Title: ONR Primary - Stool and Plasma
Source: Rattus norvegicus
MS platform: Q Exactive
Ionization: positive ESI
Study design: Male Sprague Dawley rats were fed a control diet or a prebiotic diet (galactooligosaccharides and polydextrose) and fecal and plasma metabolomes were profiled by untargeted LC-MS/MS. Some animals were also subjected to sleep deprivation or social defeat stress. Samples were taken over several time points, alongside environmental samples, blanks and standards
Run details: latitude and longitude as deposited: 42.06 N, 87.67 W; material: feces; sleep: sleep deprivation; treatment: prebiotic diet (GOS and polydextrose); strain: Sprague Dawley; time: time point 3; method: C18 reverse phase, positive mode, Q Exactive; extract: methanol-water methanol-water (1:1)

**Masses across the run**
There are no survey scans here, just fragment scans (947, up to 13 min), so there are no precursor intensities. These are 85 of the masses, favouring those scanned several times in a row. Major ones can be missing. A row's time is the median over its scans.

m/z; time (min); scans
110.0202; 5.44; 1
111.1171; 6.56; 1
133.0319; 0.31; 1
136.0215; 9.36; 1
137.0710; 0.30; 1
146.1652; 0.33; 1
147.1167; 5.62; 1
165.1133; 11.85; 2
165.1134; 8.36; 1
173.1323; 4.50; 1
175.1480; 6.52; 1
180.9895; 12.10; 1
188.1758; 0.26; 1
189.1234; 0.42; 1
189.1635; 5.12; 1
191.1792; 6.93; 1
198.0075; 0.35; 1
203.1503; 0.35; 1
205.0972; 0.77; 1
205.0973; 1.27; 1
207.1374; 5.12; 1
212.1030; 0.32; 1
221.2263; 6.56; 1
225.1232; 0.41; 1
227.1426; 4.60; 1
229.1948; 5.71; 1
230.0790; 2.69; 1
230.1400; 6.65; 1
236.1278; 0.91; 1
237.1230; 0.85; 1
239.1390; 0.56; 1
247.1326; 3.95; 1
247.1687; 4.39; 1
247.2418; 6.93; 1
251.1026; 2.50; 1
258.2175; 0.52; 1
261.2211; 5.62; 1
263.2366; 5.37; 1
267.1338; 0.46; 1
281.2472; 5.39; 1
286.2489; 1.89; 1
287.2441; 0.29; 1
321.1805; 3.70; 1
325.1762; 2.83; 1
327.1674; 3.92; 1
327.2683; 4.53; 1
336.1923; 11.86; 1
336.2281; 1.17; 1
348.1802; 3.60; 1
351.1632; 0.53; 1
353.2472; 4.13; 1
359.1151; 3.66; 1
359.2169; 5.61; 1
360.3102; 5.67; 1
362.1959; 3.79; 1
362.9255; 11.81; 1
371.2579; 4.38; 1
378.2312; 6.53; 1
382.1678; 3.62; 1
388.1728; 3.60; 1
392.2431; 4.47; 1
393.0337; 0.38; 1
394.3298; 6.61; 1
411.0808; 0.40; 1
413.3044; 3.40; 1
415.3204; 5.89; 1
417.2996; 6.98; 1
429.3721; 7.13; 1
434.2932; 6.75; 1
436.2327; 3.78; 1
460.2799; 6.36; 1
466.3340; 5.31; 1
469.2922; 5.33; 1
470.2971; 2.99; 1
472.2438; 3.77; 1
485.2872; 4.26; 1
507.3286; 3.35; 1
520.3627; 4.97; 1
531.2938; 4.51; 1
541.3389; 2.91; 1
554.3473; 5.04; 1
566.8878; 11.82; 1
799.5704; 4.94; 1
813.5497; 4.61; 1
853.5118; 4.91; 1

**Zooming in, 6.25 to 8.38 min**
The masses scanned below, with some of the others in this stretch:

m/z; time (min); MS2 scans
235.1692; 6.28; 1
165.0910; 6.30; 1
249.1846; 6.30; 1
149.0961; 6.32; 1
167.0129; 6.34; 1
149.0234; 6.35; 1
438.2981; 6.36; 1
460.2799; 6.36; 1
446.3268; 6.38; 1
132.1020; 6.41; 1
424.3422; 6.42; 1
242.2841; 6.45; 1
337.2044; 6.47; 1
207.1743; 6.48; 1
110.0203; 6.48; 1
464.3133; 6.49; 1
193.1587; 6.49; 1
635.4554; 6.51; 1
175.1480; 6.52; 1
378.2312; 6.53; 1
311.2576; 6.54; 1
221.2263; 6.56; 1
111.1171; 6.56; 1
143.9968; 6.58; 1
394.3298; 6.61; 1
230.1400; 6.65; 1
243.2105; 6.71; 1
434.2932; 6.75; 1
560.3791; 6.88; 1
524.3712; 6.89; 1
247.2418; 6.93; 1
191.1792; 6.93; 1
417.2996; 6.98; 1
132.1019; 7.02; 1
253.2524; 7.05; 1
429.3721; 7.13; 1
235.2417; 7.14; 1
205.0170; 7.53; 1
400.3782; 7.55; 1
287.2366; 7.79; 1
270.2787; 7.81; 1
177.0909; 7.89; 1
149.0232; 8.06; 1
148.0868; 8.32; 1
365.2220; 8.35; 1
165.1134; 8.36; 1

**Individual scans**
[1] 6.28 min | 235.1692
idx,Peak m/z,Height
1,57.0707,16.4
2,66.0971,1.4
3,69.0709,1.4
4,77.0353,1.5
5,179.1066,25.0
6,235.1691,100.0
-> Ion C15H23O2+, likely [M+H]+ of C15H22O2; structure open. Confidence 0.83.
Possible structures for C15H22O2 [M+H]+ (probability): 3,5-Ditert-butyl-4-hydroxybenzaldehyde, CC(C)(C)c1cc(C=O)cc(C(C)(C)C)c1O, p=0.32; other, p=0.68

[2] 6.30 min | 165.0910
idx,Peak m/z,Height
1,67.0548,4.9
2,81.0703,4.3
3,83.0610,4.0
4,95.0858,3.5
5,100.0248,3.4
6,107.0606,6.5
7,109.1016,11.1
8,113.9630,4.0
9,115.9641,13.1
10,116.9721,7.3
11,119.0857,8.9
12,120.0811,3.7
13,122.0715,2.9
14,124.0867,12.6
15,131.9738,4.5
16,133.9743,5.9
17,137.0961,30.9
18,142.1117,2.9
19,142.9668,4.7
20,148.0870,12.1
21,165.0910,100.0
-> Precursor loses CO to 137.0961, CH2O2 to 119.0857. Small ions: 148.0870 C8H10N3+, 137.0961 C9H13O+, 124.0867 C6H10N3+, 119.0857 C9H11+, 109.1016 C8H13+.

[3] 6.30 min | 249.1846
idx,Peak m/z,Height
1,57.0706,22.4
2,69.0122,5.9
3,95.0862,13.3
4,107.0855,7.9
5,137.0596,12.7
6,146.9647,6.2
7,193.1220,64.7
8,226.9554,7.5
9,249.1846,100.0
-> [M+H]+ of C16H24O2, probably 3',5'-Bis(tert-butyl)-4'-hydroxyacetophenone, CC(=O)c1cc(C(C)(C)C)c(O)c(C(C)(C)C)c1. Confidence 0.73.
Possible structures for C16H24O2 [M+H]+ (probability): 3',5'-Bis(tert-butyl)-4'-hydroxyacetophenone, CC(=O)c1cc(C(C)(C)C)c(O)c(C(C)(C)C)c1, p=0.73; 1-(3,5-ditert-butyl-2-hydroxyphenyl)ethanone, CC(=O)c1cc(C(C)(C)C)cc(C(C)(C)C)c1O, p=0.03; 7-tert-butyl-2,2,8-trimethyl-3,4-dihydrochromen-6-ol, Cc1c2c(cc(O)c1C(C)(C)C)CCC(C)(C)O2, p=0.03; other, p=0.21

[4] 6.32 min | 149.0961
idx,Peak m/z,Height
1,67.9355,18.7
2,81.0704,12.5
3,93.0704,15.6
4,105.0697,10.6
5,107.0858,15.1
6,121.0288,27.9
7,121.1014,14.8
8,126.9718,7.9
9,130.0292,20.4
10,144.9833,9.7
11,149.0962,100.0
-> Ion formula C10H13O+; adduct and structure open.

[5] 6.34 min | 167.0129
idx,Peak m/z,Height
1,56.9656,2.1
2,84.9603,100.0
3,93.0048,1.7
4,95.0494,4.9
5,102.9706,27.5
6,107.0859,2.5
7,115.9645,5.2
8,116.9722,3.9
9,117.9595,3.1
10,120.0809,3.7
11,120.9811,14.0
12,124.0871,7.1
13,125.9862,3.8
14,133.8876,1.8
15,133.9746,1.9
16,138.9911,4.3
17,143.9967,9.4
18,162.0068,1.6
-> Reads as inorganic or metal-containing ion. Confidence 0.80.

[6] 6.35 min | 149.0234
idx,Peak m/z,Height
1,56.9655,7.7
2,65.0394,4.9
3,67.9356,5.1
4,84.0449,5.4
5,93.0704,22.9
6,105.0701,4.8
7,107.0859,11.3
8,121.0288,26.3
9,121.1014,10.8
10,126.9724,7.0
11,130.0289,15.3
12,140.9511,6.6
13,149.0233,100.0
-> Best ion formula, uncertain: C8H5O3+.

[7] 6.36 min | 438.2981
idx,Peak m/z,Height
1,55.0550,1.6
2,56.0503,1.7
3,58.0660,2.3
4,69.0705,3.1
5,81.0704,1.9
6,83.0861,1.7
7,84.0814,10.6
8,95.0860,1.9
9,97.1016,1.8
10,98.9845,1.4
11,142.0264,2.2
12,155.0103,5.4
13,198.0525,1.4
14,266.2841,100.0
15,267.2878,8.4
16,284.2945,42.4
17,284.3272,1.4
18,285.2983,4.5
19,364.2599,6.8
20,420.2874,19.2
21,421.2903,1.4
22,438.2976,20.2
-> Lipid LPE O-16:1 (C21H44NO6P, [M+H]+), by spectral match. Class: ether lysophosphatidylethanolamine.

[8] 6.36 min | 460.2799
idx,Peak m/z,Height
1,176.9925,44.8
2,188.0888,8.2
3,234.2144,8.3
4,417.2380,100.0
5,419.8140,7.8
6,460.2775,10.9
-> Elutes with scan 7, and together they fit one molecule, C21H44NO6P, as [M+H]+ there and [M+Na]+ here. So this ion is probably C21H44NNaO6P+.

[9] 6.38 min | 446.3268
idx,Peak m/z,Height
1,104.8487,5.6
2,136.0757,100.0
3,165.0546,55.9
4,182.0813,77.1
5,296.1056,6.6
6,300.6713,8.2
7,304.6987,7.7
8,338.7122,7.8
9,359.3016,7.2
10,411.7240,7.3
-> Ion formula C27H44NO4+; adduct and structure open. Confidence 1.00. Class: Carboxylic acids and derivatives.

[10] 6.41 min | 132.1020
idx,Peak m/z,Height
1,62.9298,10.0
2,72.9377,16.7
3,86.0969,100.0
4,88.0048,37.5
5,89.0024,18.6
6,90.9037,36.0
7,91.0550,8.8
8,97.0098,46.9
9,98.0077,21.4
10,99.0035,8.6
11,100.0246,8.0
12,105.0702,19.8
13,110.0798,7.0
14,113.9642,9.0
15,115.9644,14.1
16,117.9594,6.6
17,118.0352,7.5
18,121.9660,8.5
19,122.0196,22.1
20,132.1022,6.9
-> Best ion formula, uncertain: C6H14NO2+. Possibly formed in the source. Much of the strong signal is not assigned to this ion.

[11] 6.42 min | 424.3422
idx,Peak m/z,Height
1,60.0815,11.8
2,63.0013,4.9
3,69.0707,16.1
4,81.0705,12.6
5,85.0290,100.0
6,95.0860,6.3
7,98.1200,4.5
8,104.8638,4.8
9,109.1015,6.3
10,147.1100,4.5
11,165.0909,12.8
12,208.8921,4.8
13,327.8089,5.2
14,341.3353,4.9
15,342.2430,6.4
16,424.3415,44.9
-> Ion formula C25H46NO4+; adduct and structure open. Confidence 1.00. Class: Fatty Acyls.

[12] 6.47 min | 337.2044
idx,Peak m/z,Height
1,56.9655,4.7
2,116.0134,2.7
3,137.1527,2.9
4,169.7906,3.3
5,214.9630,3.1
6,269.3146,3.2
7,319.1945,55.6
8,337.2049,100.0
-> Formula candidates: C19H30ClN2O+ 0.20. Precursor loses H2O to 319.1945.

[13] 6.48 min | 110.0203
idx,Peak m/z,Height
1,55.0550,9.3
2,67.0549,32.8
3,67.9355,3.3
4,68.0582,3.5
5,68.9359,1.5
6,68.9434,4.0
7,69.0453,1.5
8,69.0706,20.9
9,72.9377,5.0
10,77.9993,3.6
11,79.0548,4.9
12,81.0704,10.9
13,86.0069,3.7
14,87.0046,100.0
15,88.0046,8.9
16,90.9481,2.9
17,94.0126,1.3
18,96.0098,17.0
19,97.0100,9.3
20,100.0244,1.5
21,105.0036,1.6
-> No confident match or formula.

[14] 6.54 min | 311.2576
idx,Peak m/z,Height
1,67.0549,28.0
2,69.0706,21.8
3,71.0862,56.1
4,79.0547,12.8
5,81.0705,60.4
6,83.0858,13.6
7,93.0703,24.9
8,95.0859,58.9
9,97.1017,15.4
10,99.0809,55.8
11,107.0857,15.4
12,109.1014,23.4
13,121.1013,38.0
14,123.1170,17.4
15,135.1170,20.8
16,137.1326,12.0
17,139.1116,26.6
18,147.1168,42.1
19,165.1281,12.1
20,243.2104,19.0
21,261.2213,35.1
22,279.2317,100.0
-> A weak lead: FA 18:2;O methyl ester, C19H34O3, [M+H]+. Confidence 0.66.

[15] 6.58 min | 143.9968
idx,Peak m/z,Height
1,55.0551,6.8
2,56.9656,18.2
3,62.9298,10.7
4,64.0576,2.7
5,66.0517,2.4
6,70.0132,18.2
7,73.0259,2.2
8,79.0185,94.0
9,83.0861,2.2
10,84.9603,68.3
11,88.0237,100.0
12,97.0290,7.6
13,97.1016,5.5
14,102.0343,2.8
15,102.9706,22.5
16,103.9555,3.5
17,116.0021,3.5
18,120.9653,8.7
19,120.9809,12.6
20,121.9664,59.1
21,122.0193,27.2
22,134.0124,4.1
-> Small ions: 97.0290 C5H5O2+, 79.0185 C5H3O+.

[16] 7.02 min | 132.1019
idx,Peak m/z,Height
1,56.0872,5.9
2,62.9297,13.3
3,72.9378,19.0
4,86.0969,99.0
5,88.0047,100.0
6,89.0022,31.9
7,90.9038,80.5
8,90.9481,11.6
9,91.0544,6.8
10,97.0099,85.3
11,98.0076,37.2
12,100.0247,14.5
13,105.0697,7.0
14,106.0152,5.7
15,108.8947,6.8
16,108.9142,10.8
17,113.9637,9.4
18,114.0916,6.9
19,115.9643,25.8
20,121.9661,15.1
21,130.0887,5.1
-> Ion C6H14NO2+, likely [M+H]+ of C6H13NO2; structure open. Much of the strong signal is not assigned to this ion.

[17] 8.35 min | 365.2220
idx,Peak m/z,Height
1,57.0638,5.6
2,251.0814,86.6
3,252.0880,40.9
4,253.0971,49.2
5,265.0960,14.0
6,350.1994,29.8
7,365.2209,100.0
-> Tentatively 1-(methylamino)-4-(octylamino)anthracene-9,10-dione, CCCCCCCCNc1ccc(NC)c2c1C(=O)c1ccccc1C2=O or a related isomer (C23H28N2O2, [M+H]+). Confidence 0.52. Class: Anthracenes.
Possible structures for C23H28N2O2 [M+H]+ (probability): 1-(methylamino)-4-(octylamino)anthracene-9,10-dione, CCCCCCCCNc1ccc(NC)c2c1C(=O)c1ccccc1C2=O, p=0.35; 1-(2-ethylhexylamino)-4-(methylamino)anthracene-9,10-dione, CCCCC(CC)CNc1ccc(NC)c2c1C(=O)c1ccccc1C2=O, p=0.20; other, p=0.45

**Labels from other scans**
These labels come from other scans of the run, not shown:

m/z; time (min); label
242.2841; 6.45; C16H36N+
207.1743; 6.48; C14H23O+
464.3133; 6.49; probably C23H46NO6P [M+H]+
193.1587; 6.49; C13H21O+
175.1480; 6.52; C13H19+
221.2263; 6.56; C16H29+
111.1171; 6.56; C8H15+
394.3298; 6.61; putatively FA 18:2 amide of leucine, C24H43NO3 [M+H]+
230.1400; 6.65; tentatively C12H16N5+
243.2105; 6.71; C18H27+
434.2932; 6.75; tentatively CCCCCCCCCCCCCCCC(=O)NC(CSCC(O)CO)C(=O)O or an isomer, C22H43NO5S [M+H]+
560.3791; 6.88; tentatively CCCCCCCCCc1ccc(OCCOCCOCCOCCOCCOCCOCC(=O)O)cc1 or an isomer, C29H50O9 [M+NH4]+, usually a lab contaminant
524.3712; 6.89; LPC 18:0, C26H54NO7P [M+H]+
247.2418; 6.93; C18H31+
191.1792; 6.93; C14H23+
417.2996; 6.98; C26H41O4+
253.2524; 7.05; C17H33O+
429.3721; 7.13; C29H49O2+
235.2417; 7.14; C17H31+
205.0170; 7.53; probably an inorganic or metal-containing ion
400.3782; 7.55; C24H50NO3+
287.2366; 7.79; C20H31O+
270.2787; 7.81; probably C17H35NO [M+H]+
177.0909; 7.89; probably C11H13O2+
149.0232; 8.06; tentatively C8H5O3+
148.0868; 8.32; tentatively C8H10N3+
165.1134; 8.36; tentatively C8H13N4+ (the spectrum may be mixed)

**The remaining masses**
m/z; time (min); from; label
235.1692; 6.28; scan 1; probably C15H22O2 [M+H]+
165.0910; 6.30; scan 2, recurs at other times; unknown (perhaps background, or a peak's tail)
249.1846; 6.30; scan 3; likely 3',5'-Bis(tert-butyl)-4'-hydroxyacetophenone, C16H24O2 [M+H]+, usually a lab contaminant
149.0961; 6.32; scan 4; probably C10H13O+
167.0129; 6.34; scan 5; probably an inorganic or metal-containing ion
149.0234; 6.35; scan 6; tentatively C8H5O3+
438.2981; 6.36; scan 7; putatively LPE O-16:1, C21H44NO6P [M+H]+
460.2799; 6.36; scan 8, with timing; probably [M+Na]+ of the molecule that gives 438.2981 (putatively LPE O-16:1)
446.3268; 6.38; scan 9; C27H44NO4+
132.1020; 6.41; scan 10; tentatively C6H14NO2+ (the spectrum may be mixed)
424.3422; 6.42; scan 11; C25H46NO4+
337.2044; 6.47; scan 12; unknown
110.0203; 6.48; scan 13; unknown
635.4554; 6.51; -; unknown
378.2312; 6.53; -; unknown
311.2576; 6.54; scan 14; tentatively FA 18:2;O methyl ester, C19H34O3 [M+H]+
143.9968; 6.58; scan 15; unknown
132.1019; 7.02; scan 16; probably C6H13NO2 [M+H]+ (the spectrum may be mixed)
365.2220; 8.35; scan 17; tentatively 1-(methylamino)-4-(octylamino)anthracene-9,10-dione or an isomer, C23H28N2O2 [M+H]+, usually a lab contaminant

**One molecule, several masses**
- At 6.36 min, 2 masses probably come from one molecule, putatively LPE O-16:1 (C21H44NO6P): 438.2981 [M+H]+ and 460.2799 [M+Na]+.